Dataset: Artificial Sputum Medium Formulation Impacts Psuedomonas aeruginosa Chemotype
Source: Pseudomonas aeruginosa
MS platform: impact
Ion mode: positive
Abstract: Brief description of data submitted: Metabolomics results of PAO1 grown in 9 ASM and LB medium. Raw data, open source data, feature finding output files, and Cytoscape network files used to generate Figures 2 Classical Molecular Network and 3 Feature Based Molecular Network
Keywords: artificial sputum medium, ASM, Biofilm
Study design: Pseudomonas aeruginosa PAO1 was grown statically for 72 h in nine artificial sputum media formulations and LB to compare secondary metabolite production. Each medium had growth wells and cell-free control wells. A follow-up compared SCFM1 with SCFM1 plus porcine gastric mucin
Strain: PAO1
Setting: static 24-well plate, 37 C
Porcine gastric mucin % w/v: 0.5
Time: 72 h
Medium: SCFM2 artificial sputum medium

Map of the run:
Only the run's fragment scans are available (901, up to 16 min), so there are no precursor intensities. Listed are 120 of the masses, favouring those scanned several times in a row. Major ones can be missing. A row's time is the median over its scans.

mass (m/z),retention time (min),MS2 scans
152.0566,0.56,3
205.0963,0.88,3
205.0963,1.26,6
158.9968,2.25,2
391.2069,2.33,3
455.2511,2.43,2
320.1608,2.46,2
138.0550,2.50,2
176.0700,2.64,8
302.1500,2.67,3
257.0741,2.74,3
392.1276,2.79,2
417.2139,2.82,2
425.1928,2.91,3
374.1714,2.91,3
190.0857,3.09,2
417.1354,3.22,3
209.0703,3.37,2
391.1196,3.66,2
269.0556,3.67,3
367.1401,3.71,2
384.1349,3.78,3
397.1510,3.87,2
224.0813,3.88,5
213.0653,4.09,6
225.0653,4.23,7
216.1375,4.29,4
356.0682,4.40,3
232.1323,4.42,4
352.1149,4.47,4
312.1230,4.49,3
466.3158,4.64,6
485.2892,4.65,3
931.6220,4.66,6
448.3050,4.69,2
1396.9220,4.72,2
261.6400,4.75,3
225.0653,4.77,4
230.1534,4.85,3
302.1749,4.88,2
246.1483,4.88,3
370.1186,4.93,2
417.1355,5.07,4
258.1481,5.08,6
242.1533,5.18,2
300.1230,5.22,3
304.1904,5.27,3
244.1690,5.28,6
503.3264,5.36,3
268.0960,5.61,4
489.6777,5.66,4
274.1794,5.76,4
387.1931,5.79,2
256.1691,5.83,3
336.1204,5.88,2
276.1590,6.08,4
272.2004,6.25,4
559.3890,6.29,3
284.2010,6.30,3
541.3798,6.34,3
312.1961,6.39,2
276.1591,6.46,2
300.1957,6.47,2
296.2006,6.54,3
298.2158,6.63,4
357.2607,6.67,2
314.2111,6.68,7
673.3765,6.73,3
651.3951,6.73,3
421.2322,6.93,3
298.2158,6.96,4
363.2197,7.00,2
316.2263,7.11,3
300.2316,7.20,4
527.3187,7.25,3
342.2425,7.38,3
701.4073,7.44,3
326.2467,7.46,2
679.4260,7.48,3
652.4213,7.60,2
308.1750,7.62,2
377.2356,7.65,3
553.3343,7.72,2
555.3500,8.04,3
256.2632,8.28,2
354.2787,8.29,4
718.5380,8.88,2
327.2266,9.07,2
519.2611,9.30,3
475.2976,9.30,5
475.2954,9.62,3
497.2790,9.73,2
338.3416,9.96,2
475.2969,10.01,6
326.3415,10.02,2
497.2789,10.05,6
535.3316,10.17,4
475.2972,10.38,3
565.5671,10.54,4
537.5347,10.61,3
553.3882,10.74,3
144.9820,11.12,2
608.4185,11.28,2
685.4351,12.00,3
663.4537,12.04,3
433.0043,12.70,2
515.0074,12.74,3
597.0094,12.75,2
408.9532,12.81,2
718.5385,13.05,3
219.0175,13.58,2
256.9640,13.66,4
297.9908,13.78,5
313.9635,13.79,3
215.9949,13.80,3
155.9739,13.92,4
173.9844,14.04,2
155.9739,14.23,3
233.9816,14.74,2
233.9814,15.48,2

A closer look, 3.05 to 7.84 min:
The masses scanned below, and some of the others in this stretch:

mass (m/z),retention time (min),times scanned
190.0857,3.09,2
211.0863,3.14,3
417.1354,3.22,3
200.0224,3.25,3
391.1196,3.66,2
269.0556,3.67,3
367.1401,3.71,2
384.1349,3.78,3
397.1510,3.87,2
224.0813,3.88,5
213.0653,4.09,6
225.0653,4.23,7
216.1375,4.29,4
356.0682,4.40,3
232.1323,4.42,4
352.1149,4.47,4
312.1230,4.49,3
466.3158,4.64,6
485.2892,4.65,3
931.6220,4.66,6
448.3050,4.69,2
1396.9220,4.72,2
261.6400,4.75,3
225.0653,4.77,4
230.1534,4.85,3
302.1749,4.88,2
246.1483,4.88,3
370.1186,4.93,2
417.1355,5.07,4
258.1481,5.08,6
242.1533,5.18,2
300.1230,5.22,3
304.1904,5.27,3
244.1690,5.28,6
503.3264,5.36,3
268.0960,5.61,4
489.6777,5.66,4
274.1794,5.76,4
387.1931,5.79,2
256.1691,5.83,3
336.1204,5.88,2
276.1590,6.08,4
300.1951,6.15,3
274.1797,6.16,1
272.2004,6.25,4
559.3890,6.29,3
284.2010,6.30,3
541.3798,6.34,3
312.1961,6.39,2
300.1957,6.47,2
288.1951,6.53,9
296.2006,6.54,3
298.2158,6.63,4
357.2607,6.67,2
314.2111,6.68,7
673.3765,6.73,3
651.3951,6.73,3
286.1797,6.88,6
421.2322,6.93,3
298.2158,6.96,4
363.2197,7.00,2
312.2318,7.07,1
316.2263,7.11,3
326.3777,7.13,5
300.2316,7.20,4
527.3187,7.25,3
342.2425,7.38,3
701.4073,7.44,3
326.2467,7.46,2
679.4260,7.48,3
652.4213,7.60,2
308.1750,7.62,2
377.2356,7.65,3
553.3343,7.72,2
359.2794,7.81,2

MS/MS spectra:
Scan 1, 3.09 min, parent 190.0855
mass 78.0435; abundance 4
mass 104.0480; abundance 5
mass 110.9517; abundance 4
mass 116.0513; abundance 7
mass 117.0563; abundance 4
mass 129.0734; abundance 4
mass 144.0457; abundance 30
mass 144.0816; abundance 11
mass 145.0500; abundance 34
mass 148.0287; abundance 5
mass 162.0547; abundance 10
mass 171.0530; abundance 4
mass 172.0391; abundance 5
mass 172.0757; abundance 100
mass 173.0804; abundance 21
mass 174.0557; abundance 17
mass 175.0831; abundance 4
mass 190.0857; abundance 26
C11H12NO2+; most likely C11H11NO2 as [M+H]+. No structure assigned. A better scan would help confirm this. Confidence 0.89.
Assigned peaks: 144.0816 = C10H10N+ (CH2O2 lost); 162.0547 = C9H8NO2+ (C2H4 lost); 172.0757 = C11H10NO+ (H2O lost); 174.0557 = C10H8NO2+ (CH4 lost); 190.0857 = precursor

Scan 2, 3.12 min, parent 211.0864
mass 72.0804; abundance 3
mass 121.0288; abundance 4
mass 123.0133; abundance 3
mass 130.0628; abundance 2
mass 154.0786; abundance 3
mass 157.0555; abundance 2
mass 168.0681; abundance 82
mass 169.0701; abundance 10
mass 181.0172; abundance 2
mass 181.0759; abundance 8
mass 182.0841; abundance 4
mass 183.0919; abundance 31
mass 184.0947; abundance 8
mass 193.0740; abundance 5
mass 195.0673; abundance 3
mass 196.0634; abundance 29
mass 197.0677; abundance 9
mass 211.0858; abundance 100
C13H10N2O, seen as [M+H]+. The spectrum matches Pyocyanin, Cn1c2cccc(=O)c-2nc2ccccc21 (MSI level 2).
Assigned peaks: 168.0681 = C11H8N2+•; 181.0759 = C12H9N2+ (CH2O lost); 183.0919 = C12H11N2+ (CO lost); 196.0634 = C12H8N2O+•; 211.0858 = precursor

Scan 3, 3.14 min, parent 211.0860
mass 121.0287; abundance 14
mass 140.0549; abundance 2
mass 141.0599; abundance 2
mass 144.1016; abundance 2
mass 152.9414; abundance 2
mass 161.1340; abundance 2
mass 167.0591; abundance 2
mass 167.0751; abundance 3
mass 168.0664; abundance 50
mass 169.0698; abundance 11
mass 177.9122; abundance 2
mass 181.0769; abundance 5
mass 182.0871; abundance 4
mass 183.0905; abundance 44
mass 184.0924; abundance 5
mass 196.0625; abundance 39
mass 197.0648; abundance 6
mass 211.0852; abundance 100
The ion is C13H11N2O+. A better scan would help confirm this.

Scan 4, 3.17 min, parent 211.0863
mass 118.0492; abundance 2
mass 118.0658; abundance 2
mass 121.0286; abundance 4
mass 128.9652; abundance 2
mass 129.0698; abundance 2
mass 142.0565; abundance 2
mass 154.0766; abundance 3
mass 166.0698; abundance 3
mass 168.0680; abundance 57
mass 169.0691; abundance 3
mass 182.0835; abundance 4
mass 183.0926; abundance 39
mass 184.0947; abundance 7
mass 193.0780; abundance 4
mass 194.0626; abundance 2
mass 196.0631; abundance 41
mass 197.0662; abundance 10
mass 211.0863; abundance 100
Neutral formula C13H10N2O ([M+H]+); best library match Pyocyanin, SMILES Cn1c2cccc(=O)c-2nc2ccccc21. Regioisomers cannot be ruled out by MS2.
Assigned peaks: 168.0680 = C11H8N2+•; 183.0926 = C12H11N2+ (CO lost); 196.0631 = C12H8N2O+•; 211.0863 = precursor

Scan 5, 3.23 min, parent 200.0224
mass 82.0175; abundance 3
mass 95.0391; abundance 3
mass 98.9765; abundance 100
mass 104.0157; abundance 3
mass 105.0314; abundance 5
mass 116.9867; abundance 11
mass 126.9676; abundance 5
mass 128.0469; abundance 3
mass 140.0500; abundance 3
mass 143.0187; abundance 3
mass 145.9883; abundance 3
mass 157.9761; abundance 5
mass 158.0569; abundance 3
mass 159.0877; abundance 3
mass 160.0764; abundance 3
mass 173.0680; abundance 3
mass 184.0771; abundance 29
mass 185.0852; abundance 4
Reads as calcium adduct ion (CaC6H10NO4+). Confidence 0.62.

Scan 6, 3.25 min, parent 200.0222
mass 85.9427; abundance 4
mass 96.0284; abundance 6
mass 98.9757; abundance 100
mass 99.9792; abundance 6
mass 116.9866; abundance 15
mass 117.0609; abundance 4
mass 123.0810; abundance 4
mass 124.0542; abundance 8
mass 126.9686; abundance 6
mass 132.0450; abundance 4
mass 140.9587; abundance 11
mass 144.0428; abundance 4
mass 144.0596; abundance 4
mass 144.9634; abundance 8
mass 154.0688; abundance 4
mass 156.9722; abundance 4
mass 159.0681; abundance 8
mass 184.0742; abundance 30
Reads as calcium adduct ion (CaC6H10NO4+). Confidence 0.62.

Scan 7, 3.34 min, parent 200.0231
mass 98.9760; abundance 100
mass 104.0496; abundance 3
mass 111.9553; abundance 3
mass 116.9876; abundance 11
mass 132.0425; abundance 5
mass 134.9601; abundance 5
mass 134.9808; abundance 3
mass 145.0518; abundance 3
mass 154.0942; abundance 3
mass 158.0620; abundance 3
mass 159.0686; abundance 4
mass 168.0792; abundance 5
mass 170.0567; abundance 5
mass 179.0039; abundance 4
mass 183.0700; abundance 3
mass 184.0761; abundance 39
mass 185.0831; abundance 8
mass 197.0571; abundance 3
Reads as calcium adduct ion (CaC6H10NO4+). Confidence 0.62.

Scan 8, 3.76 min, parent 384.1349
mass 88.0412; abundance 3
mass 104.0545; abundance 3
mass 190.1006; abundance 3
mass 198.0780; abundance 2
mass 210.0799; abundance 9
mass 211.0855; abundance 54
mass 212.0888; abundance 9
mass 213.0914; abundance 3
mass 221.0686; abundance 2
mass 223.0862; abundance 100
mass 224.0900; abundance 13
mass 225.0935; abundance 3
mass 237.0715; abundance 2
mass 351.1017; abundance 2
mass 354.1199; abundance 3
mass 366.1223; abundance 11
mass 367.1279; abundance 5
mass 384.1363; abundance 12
C18H21F3N3OS+ fits the precursor's mass; [M+H]+ of C18H20F3N3OS. Structure not assigned.
Assigned peaks: 211.0855 = C13H11N2O+; 223.0862 = C14H11N2O+; 366.1223 = C18H19F3N3S+ (H2O lost); 384.1363 = precursor

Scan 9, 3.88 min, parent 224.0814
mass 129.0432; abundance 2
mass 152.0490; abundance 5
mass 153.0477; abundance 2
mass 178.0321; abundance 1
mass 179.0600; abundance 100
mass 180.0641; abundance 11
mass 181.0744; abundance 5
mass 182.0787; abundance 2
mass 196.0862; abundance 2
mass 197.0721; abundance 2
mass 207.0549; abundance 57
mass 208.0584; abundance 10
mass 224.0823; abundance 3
Level 2: phenazine-1-carboxamide | C13H9N3O | [M+H]+ | NC(=O)c1cccc2nc3ccccc3nc12 Stereochemistry is not determined.
Assigned peaks: 152.0490 = C11H6N+ (C2H4N2O lost); 179.0600 = C12H7N2+ (CH3NO lost); 207.0549 = C13H7N2O+ (NH3 lost); 224.0823 = precursor

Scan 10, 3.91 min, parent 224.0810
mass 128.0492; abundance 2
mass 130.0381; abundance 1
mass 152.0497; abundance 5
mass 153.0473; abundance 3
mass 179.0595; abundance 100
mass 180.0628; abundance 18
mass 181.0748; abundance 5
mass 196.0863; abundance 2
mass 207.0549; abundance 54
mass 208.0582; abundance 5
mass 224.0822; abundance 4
Tentative: phenazine-1-carboxamide (C13H9N3O, [M+H]+), NC(=O)c1cccc2nc3ccccc3nc12, or a close isomer.
Assigned peaks: 128.0492 = C9H6N+ (C4H4N2O lost); 152.0497 = C11H6N+ (C2H4N2O lost); 179.0595 = C12H7N2+ (CH3NO lost); 207.0549 = C13H7N2O+ (NH3 lost); 224.0822 = precursor

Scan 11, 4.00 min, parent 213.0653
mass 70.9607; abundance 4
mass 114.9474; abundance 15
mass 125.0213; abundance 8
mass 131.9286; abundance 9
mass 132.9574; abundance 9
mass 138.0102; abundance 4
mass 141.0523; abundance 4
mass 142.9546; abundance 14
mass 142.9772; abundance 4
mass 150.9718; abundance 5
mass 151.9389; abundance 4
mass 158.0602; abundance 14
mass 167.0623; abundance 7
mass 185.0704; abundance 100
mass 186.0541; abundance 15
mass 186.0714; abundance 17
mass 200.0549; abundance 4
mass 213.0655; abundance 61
C12H9N2O2+; most likely C12H8N2O2 as [M+H]+. No structure assigned. Confidence 0.96.
Assigned peaks: 158.0602 = C10H8NO+ (C2HNO lost); 185.0704 = C11H9N2O+ (CO lost); 186.0541 = C11H8NO2+ (HCN lost); 213.0655 = precursor
Chance of each structure for C12H8N2O2 [M+H]+: 2-Amino-3H-phenoxazin-3-one, Nc1cc2nc3ccccc3oc-2cc1=O (33%); other (67%)

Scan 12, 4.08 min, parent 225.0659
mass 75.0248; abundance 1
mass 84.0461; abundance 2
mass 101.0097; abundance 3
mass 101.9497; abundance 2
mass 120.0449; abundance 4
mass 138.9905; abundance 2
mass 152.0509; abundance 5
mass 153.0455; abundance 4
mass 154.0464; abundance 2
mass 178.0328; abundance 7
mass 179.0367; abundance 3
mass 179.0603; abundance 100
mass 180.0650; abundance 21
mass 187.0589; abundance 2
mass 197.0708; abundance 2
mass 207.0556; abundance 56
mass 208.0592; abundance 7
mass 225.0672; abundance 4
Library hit: phenazine-1-carboxylic acid; C13H8N2O2; [M+H]+; O=C(O)c1cccc2nc3ccccc3nc12.
Assigned peaks: 179.0603 = C12H7N2+ (CH2O2 lost); 197.0708 = C12H9N2O+ (CO lost); 207.0556 = C13H7N2O+ (H2O lost); 225.0672 = precursor

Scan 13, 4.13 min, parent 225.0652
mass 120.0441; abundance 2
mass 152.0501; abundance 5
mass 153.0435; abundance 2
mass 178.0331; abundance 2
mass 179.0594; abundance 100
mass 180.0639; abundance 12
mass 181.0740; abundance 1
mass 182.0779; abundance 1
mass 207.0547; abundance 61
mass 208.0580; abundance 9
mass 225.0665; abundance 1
Putatively phenazine-1-carboxylic acid (C13H8N2O2, [M+H]+): O=C(O)c1cccc2nc3ccccc3nc12.
Assigned peaks: 152.0501 = C11H6N+ (C2H3NO2 lost); 179.0594 = C12H7N2+ (CH2O2 lost); 207.0547 = C13H7N2O+ (H2O lost); 225.0665 = precursor

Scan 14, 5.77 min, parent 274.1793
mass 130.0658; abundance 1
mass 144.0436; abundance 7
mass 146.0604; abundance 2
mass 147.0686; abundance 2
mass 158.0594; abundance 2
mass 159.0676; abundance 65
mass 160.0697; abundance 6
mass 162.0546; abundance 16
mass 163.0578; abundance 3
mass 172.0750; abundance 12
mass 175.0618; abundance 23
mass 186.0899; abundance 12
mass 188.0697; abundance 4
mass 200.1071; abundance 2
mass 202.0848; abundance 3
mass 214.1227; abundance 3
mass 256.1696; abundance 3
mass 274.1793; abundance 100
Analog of 2-Nonylquinolin-4(1h)-One (CCCCCCCCCc1cc(=O)c2ccccc2[nH]1); mass difference +1.9793, +O -CH2. Likely C17H23NO2, observed as [M+H]+. The scaffold is a hypothesis.
Assigned peaks: 130.0658 = C9H8N+; 146.0604 = C9H8NO+; 158.0594 = C10H8NO+; 159.0676 = C10H9NO+•; 162.0546 = C9H8NO2+; 172.0750 = C11H10NO+; 175.0618 = C10H9NO2+•; 188.0697 = C11H10NO2+ (C6H14 lost); 214.1227 = C14H16NO+ (C3H8O lost); 274.1793 = precursor

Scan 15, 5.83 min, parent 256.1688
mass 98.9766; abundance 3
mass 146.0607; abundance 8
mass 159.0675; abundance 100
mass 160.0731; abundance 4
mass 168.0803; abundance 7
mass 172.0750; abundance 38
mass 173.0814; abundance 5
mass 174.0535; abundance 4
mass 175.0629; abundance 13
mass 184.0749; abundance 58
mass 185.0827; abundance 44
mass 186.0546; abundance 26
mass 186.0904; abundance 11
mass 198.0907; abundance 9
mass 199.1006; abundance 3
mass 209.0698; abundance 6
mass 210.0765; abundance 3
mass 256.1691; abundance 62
Comes out with scan 14, and the two masses fit one molecule, C17H23NO2, as [M+H]+ there and [M+H-H2O]+ here. That would make the ion C17H22NO+.
Assigned peaks: 146.0607 = C9H8NO+; 159.0675 = C10H9NO+•; 168.0803 = C12H10N+ (C5H12O lost); 172.0750 = C11H10NO+ (C6H12 lost); 184.0749 = C12H10NO+ (C5H12 lost); 185.0827 = C12H11NO+•; 186.0904 = C12H12NO+ (C5H10 lost); 198.0907 = C13H12NO+ (C4H10 lost); 256.1691 = precursor

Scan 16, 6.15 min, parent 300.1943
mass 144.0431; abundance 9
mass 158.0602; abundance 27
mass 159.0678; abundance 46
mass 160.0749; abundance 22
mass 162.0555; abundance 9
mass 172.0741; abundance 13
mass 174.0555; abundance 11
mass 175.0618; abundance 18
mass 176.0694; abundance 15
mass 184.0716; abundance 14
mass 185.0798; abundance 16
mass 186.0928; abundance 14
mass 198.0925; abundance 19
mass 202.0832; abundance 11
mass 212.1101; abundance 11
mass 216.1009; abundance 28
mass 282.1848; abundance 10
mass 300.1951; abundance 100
C19H26NO2+; most likely C19H25NO2 as [M+H]+. No structure assigned. Confidence 0.91.
Assigned peaks: 158.0602 = C10H8NO+; 159.0678 = C10H9NO+•; 160.0749 = C10H10NO+; 162.0555 = C9H8NO2+; 174.0555 = C10H8NO2+; 175.0618 = C10H9NO2+•; 216.1009 = C13H14NO2+ (C6H12 lost); 282.1848 = C19H24NO+ (H2O lost); 300.1951 = precursor
Chance of each structure for C19H25NO2 [M+H]+: 1-hydroxy-3-methyl-2-[(E)-non-2-enyl]quinolin-4-one, CCCCCCC=CCc1c(C)c(=O)c2ccccc2n1O (21%); CCCCCCCCC=Cc1cc(=O)c2ccccc2n1O (in silico) (6%); other (73%)

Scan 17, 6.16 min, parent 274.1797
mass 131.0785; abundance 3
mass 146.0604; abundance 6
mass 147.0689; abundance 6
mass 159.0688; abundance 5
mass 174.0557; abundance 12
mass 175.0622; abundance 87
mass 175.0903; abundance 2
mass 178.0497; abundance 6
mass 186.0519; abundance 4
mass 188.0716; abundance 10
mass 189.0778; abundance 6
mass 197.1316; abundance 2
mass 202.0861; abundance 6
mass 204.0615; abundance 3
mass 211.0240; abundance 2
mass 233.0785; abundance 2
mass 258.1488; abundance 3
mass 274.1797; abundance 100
C17H24NO2+; most likely C17H23NO2 as [M+H]+. No structure assigned. Confidence 0.95.
Assigned peaks: 146.0604 = C9H8NO+; 174.0557 = C10H8NO2+; 175.0622 = C10H9NO2+•; 188.0716 = C11H10NO2+ (C6H14 lost); 202.0861 = C12H12NO2+ (C5H12 lost); 274.1797 = precursor
Chance of each structure for C17H23NO2 [M+H]+: 3-hydroxy-2-octyl-1H-quinolin-4-one, CCCCCCCCc1nc2ccccc2c(O)c1O (in silico) (10%); CCCCCCCc1[nH]c2ccccc2c(=O)c1OC (in silico) (3%); other (87%)

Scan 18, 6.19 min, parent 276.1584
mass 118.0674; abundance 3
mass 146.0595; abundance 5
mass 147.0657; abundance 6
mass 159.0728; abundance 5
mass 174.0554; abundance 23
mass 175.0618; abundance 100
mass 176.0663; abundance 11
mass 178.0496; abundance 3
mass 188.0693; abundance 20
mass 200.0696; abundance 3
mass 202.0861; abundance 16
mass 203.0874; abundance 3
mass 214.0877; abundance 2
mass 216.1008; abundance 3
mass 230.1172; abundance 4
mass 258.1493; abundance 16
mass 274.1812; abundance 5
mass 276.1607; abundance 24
C16H22NO3+; most likely C16H21NO3 as [M+H]+. No structure assigned. Confidence 0.96.
Assigned peaks: 146.0595 = C9H8NO+; 174.0554 = C10H8NO2+; 175.0618 = C10H9NO2+•; 202.0861 = C12H12NO2+ (C4H10O lost); 258.1493 = C16H20NO2+ (H2O lost); 276.1607 = precursor
Chance of each structure for C16H21NO3 [M+H]+: CCCCCCCc1c(O)c(O)c2ccccc2[n+]1[O-] (in silico) (10%); 3-hydroxy-2-(7-hydroxyheptyl)-1H-quinolin-4-one, OCCCCCCCc1nc2ccccc2c(O)c1O (in silico) (3%); other (87%)

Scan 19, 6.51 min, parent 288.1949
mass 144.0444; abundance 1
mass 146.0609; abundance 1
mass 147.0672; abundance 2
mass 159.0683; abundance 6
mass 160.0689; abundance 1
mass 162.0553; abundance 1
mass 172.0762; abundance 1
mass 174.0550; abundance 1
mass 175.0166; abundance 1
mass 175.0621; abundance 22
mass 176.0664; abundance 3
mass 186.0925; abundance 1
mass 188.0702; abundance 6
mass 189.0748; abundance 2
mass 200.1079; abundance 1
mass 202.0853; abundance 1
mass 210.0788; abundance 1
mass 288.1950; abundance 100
Tentative composition C18H26NO2+. Confidence 0.70.
Assigned peaks: 159.0683 = C10H9NO+•; 162.0553 = C9H8NO2+; 172.0762 = C11H10NO+; 175.0621 = C10H9NO2+•; 188.0702 = C11H10NO2+; 288.1950 = precursor

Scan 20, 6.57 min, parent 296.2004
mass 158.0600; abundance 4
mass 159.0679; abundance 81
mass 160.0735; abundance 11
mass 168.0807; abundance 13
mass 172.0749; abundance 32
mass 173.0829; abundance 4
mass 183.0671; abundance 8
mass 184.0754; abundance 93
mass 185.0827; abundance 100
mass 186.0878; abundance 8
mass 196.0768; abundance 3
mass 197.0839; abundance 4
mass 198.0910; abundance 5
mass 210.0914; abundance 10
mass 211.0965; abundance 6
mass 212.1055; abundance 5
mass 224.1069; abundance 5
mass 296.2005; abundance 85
Level 4: C20H26NO+.
Assigned peaks: 158.0600 = C10H8NO+; 159.0679 = C10H9NO+•; 168.0807 = C12H10N+; 172.0749 = C11H10NO+; 184.0754 = C12H10NO+; 185.0827 = C12H11NO+•; 198.0910 = C13H12NO+ (C7H14 lost); 210.0914 = C14H12NO+ (C6H14 lost); 224.1069 = C15H14NO+ (C5H12 lost); 296.2005 = precursor

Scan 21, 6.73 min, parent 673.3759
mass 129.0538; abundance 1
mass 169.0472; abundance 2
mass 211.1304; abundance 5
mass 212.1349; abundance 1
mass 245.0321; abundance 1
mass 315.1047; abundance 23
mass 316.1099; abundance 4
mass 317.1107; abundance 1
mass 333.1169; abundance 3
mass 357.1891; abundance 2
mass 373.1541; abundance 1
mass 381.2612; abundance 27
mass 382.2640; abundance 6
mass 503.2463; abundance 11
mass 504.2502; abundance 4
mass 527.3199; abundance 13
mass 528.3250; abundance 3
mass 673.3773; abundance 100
Tentatively Rha-Rha-C10-C10, CCCCCCCC(CC(=O)O)OC(=O)CC(CCCCCCC)OC1OC(C)C(O)C(O)C1OC1OC(C)C(O)C(O)C1O or a related isomer (C32H58O13, [M+Na]+). Confidence 0.67.
Assigned peaks: 169.0472 = C6H10NaO4+; 211.1304 = C10H20NaO3+; 315.1047 = C12H20NaO8+; 527.3199 = C26H48NaO9+; 673.3773 = precursor

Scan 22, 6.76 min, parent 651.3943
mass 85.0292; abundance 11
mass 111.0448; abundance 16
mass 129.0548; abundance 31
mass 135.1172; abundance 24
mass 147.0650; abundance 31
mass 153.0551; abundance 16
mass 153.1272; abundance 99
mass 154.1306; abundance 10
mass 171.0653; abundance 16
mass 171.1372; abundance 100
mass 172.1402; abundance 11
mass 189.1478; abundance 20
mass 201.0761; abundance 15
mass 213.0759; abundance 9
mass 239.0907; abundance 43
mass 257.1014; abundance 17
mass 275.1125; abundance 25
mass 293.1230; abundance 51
Comes out with scan 21, and together they fit one molecule, C32H58O13, as [M+Na]+ there and [M+H]+ here. So this ion is probably C32H59O13+.
Assigned peaks: 85.0292 = C4H5O2+; 111.0448 = C6H7O2+; 129.0548 = C6H9O3+; 135.1172 = C10H15+; 147.0650 = C6H11O4+; 153.0551 = C8H9O3+; 153.1272 = C10H17O+; 171.0653 = C8H11O4+; 171.1372 = C10H19O2+; 189.1478 = C10H21O3+; 201.0761 = C9H13O5+; 213.0759 = C10H13O5+; 239.0907 = C12H15O5+; 257.1014 = C12H17O6+; 275.1125 = C12H19O7+; 293.1230 = C12H21O8+
Chance of each structure for C32H58O13 [M+H]+: Rha-Rha-C10-C10, CCCCCCCC(CC(=O)O)OC(=O)CC(CCCCCCC)OC1OC(C)C(O)C(O)C1OC1OC(C)C(O)C(O)C1O (49%); CCCCCCCC(CC(=O)O)OC(=O)CC(CCCCCCC)OC1OC(C)C(O)C(OC2OC(C)C(O)C(O)C2O)C1O (8%); other (43%)

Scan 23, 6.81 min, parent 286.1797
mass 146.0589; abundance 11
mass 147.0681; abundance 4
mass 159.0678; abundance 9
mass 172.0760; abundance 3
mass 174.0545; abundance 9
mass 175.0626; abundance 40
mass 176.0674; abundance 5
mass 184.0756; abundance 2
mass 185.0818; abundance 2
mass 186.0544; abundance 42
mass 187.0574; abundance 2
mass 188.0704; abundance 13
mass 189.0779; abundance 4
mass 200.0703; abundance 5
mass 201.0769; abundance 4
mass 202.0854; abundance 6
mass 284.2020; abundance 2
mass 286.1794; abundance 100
C18H24NO2+; most likely C18H23NO2 as [M+H]+. No structure assigned. Confidence 0.94.
Assigned peaks: 159.0678 = C10H9NO+•; 172.0760 = C11H10NO+; 174.0545 = C10H8NO2+; 175.0626 = C10H9NO2+•; 184.0756 = C12H10NO+; 186.0544 = C11H8NO2+; 188.0704 = C11H10NO2+ (C7H14 lost); 189.0779 = C11H11NO2+•; 200.0703 = C12H10NO2+ (C6H14 lost); 202.0854 = C12H12NO2+ (C6H12 lost); 286.1794 = precursor

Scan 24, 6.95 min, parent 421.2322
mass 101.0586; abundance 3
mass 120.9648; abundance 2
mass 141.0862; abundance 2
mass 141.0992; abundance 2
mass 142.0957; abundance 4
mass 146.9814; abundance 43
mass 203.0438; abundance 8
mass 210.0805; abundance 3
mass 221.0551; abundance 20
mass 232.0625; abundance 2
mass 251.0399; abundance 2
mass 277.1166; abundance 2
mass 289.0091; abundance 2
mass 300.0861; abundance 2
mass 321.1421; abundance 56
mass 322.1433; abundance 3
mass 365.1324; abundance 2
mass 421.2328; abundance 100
C18H39NaO7P+; most likely C18H39O7P as [M+Na]+. No structure assigned. Confidence 0.97.
Assigned peaks: 146.9814 = C2H5NaO4P+; 203.0438 = C6H13NaO4P+; 221.0551 = C6H15NaO5P+; 321.1421 = C12H27NaO6P+; 421.2328 = precursor
Chance of each structure for C18H39O7P [M+Na]+: Tri(butoxyethyl)phosphate, CCCCOCCOP(=O)(OCCOCCCC)OCCOCCCC (17%); other (83%)

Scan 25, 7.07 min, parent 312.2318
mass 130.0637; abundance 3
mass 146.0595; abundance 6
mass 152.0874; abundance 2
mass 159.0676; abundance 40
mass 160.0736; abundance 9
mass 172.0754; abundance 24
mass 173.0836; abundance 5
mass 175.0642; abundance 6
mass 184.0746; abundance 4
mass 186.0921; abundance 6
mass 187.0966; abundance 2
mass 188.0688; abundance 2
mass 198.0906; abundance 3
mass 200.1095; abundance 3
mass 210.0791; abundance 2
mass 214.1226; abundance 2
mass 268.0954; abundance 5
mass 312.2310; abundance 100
C21H30NO+; most likely C21H29NO as [M+H]+. No structure assigned. Confidence 0.93.
Assigned peaks: 146.0595 = C9H8NO+; 159.0676 = C10H9NO+•; 172.0754 = C11H10NO+; 173.0836 = C11H11NO+•; 184.0746 = C12H10NO+; 186.0921 = C12H12NO+; 198.0906 = C13H12NO+; 214.1226 = C14H16NO+ (C7H14 lost); 312.2310 = precursor
Chance of each structure for C21H29NO [M+H]+: 2-(3'-(2'-hexylcyclopropyl)propyl)-4-hydroxyquinoline, CCCCCCC1CC1CCCc1cc(=O)c2ccccc2[nH]1 (8%); CCCCCCCCCC=CCc1cc(=O)c2ccccc2[nH]1 (in silico) (7%); other (85%)

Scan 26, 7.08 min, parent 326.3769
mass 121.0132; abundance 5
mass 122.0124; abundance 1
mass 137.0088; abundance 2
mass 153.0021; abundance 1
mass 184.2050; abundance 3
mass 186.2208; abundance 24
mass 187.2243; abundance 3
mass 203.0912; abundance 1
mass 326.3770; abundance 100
[M]+ of C22H48N: Didecyl-dimethylammonium, CCCCCCCCCC[N+](C)(C)CCCCCCCCCC, or an isomer much like it. Confidence 0.97.
Assigned peaks: 184.2050 = C12H26N+; 186.2208 = C12H28N+; 326.3770 = precursor

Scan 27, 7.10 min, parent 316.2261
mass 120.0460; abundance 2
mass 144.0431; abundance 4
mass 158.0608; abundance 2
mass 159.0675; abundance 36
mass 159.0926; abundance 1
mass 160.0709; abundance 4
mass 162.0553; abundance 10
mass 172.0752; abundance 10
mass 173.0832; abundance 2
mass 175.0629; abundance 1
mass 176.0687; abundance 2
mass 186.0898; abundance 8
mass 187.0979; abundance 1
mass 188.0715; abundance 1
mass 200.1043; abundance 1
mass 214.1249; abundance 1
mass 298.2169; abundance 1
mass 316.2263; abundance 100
C20H30NO2+; most likely C20H29NO2 as [M+H]+. No structure assigned. Confidence 0.99.
Assigned peaks: 158.0608 = C10H8NO+; 159.0675 = C10H9NO+•; 162.0553 = C9H8NO2+; 172.0752 = C11H10NO+; 316.2263 = precursor
Chance of each structure for C20H29NO2 [M+H]+: CCCCCCCCCCCc1cc(O)c2ccccc2[n+]1[O-] (in silico) (13%); other (87%)

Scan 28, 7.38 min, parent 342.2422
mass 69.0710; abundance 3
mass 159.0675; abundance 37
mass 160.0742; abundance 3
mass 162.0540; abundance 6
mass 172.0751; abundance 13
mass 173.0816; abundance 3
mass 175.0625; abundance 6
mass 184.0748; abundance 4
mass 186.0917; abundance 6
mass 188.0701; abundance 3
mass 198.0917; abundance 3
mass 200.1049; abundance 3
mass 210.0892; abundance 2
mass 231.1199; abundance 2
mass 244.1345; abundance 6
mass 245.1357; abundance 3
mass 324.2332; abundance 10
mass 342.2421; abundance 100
C22H32NO2+; most likely C22H31NO2 as [M+H]+. No structure assigned. Confidence 0.96. Likely class: Quinolines and derivatives.
Assigned peaks: 159.0675 = C10H9NO+•; 162.0540 = C9H8NO2+; 172.0751 = C11H10NO+; 175.0625 = C10H9NO2+•; 184.0748 = C12H10NO+; 186.0917 = C12H12NO+; 188.0701 = C11H10NO2+; 198.0917 = C13H12NO+; 244.1345 = C15H18NO2+ (C7H14 lost); 324.2332 = C22H30NO+ (H2O lost); 342.2421 = precursor

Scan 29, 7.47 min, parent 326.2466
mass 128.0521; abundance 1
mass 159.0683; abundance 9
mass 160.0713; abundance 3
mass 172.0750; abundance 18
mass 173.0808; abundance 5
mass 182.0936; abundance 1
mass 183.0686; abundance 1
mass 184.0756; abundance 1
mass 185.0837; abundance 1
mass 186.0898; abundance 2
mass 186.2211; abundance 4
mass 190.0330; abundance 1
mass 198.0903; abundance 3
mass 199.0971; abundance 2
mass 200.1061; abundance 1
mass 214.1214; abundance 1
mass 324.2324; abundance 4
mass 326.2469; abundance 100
C22H32NO+; most likely C22H31NO as [M+H]+. No structure assigned. Confidence 0.97. Likely class: Quinolines and derivatives.
Assigned peaks: 159.0683 = C10H9NO+•; 172.0750 = C11H10NO+; 184.0756 = C12H10NO+; 198.0903 = C13H12NO+; 200.1061 = C13H14NO+; 214.1214 = C14H16NO+; 326.2469 = precursor

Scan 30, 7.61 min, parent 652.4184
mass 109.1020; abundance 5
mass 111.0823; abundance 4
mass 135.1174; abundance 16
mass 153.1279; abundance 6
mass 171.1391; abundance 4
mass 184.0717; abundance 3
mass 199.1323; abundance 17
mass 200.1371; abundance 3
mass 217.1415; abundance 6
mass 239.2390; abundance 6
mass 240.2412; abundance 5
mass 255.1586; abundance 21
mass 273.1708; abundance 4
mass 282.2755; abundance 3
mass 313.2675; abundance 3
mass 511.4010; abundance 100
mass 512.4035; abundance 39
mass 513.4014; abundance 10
The ion is C32H63NO10P+. Confidence 0.98. Likely class: Glycerophospholipids.
Assigned peaks: 109.1020 = C8H13+; 135.1174 = C10H15+; 153.1279 = C10H17O+; 199.1323 = C11H19O3+; 255.1586 = C14H23O4+; 511.4010 = C30H55O6+

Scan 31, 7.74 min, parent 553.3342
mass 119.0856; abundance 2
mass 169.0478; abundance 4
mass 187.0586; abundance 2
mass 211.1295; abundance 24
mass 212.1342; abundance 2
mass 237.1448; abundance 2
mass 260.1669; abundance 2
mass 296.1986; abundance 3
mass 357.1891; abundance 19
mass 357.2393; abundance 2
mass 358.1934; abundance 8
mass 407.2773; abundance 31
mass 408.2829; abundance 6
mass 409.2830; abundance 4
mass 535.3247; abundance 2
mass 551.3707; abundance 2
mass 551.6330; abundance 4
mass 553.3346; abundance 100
C28H50NaO9+; most likely C28H50O9 as [M+Na]+. No structure assigned. Confidence 0.95.
Assigned peaks: 119.0856 = C9H11+; 169.0478 = C6H10NaO4+; 187.0586 = C6H12NaO5+; 211.1295 = C10H20NaO3+; 237.1448 = C12H22NaO3+; 357.2393 = C21H34NaO3+; 407.2773 = C22H40NaO5+; 535.3247 = C28H48NaO8+ (H2O lost); 553.3346 = precursor
Chance of each structure for C28H50O9 [M+Na]+: CCCCCCC=CCC(CC(=O)OC(CCCCCCC)CC(=O)O)OC1OC(C)C(O)C(O)C1O (12%); CCCCCCCC=CC(CC(=O)O)OC(=O)CC(CCCCCCC)OC1OC(C)C(O)C(O)C1O (in silico) (11%); other (77%)

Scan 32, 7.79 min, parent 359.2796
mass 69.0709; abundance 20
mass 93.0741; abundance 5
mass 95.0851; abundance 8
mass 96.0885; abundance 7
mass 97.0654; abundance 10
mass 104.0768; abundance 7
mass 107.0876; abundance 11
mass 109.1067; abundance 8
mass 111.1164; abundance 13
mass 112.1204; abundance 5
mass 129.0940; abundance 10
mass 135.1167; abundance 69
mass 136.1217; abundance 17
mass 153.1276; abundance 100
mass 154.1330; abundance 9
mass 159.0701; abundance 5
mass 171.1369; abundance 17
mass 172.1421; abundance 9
C20H39O5+; most likely C20H38O5 as [M+H]+. No structure assigned. Confidence 0.94.
Assigned peaks: 95.0851 = C7H11+; 97.0654 = C6H9O+; 111.1164 = C8H15+; 135.1167 = C10H15+; 153.1276 = C10H17O+; 171.1369 = C10H19O2+

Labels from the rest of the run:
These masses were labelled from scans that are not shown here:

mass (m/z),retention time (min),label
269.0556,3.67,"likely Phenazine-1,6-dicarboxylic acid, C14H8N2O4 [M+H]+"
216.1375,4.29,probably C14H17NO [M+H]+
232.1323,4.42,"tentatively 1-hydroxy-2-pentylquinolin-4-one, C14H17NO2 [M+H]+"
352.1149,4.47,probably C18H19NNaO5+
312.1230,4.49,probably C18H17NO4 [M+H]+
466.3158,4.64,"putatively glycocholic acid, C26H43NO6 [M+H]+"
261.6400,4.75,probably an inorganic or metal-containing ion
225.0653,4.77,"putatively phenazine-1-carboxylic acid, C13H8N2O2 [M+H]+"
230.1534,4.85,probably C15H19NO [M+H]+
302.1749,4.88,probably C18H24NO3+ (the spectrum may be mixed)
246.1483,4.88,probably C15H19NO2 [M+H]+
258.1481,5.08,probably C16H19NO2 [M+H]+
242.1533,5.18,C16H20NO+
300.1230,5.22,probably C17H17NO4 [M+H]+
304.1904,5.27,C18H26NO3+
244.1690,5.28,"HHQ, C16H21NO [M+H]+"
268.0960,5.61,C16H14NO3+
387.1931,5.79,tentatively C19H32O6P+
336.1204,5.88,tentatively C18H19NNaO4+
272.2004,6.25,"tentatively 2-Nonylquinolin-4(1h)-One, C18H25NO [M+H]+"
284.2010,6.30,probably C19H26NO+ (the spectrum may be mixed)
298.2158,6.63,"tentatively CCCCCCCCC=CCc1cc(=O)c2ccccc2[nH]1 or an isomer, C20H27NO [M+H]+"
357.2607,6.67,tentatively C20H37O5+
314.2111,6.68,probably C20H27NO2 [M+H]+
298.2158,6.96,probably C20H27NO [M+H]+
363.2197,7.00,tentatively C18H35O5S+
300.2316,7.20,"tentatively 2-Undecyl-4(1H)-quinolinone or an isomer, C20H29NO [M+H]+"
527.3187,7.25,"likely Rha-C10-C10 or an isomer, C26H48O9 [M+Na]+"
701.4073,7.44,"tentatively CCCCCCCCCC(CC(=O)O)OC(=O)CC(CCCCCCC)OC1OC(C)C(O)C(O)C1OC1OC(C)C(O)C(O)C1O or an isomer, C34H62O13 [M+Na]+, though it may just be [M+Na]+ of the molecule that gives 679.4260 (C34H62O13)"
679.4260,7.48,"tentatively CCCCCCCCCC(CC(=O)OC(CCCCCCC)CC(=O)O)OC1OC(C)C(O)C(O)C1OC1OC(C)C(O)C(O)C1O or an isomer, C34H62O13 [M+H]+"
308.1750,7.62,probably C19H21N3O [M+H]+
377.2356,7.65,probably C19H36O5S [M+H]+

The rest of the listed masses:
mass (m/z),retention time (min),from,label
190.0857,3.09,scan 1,probably C11H11NO2 [M+H]+
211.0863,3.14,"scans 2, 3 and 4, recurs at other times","putatively Pyocyanin, C13H10N2O [M+H]+ (perhaps background, or a peak's tail)"
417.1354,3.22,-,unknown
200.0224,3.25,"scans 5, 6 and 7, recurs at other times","probably a calcium adduct ion (perhaps background, or a peak's tail)"
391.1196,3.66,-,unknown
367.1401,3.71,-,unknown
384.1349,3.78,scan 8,probably C18H20F3N3OS [M+H]+
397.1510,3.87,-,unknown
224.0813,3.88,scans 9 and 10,"putatively phenazine-1-carboxamide, C13H9N3O [M+H]+"
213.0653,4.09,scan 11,probably C12H8N2O2 [M+H]+
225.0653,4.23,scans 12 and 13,"putatively phenazine-1-carboxylic acid, C13H8N2O2 [M+H]+"
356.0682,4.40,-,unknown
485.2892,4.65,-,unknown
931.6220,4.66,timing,probably [2M+H]+ of the molecule that gives 466.3158 (putatively glycocholic acid)
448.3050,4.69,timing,probably [M+H-H2O]+ of the molecule that gives 466.3158 (putatively glycocholic acid)
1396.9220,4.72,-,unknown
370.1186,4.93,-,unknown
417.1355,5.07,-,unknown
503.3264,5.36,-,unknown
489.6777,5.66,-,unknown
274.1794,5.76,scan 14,probably C17H23NO2 [M+H]+
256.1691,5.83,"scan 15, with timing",probably [M+H-H2O]+ of the molecule that gives 274.1794 (C17H23NO2)
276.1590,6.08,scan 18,probably C16H21NO3 [M+H]+
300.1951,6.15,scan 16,probably C19H25NO2 [M+H]+
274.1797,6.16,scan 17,probably C17H23NO2 [M+H]+
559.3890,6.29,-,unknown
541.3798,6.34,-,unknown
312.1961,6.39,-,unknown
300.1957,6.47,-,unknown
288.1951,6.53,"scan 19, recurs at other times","tentatively C18H26NO2+ (perhaps background, or a peak's tail)"
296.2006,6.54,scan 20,C20H26NO+
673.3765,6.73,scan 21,"tentatively Rha-Rha-C10-C10 or an isomer, C32H58O13 [M+Na]+"
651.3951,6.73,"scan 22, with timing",probably [M+H]+ of the molecule that gives 673.3765 (tentatively Rha-Rha-C10-C10 or an isomer)
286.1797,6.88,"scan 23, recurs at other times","probably C18H23NO2 [M+H]+ (perhaps background, or a peak's tail)"
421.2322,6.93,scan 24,probably C18H39O7P [M+Na]+
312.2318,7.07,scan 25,probably C21H29NO [M+H]+
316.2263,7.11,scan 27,probably C20H29NO2 [M+H]+
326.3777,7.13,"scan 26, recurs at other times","Didecyl-dimethylammonium or an isomer, C22H48N [M]+, usually a lab contaminant (perhaps background, or a peak's tail)"
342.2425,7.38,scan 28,probably C22H31NO2 [M+H]+
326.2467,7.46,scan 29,probably C22H31NO [M+H]+
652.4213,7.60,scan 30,C32H63NO10P+
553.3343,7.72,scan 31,probably C28H50O9 [M+Na]+
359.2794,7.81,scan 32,probably C20H38O5 [M+H]+

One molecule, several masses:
- At 4.64 min, 3 masses probably come from one molecule, putatively glycocholic acid (C26H43NO6): 466.3158 [M+H]+, 448.3050 [M+H-H2O]+ and 931.6220 [2M+H]+.
- At 5.76 min, 2 masses probably come from one molecule, C17H23NO2: 274.1794 [M+H]+ and 256.1691 [M+H-H2O]+.
- At 6.73 min, 2 masses probably come from one molecule, tentatively Rha-Rha-C10-C10 or an isomer (C32H58O13): 673.3765 [M+Na]+ and 651.3951 [M+H]+.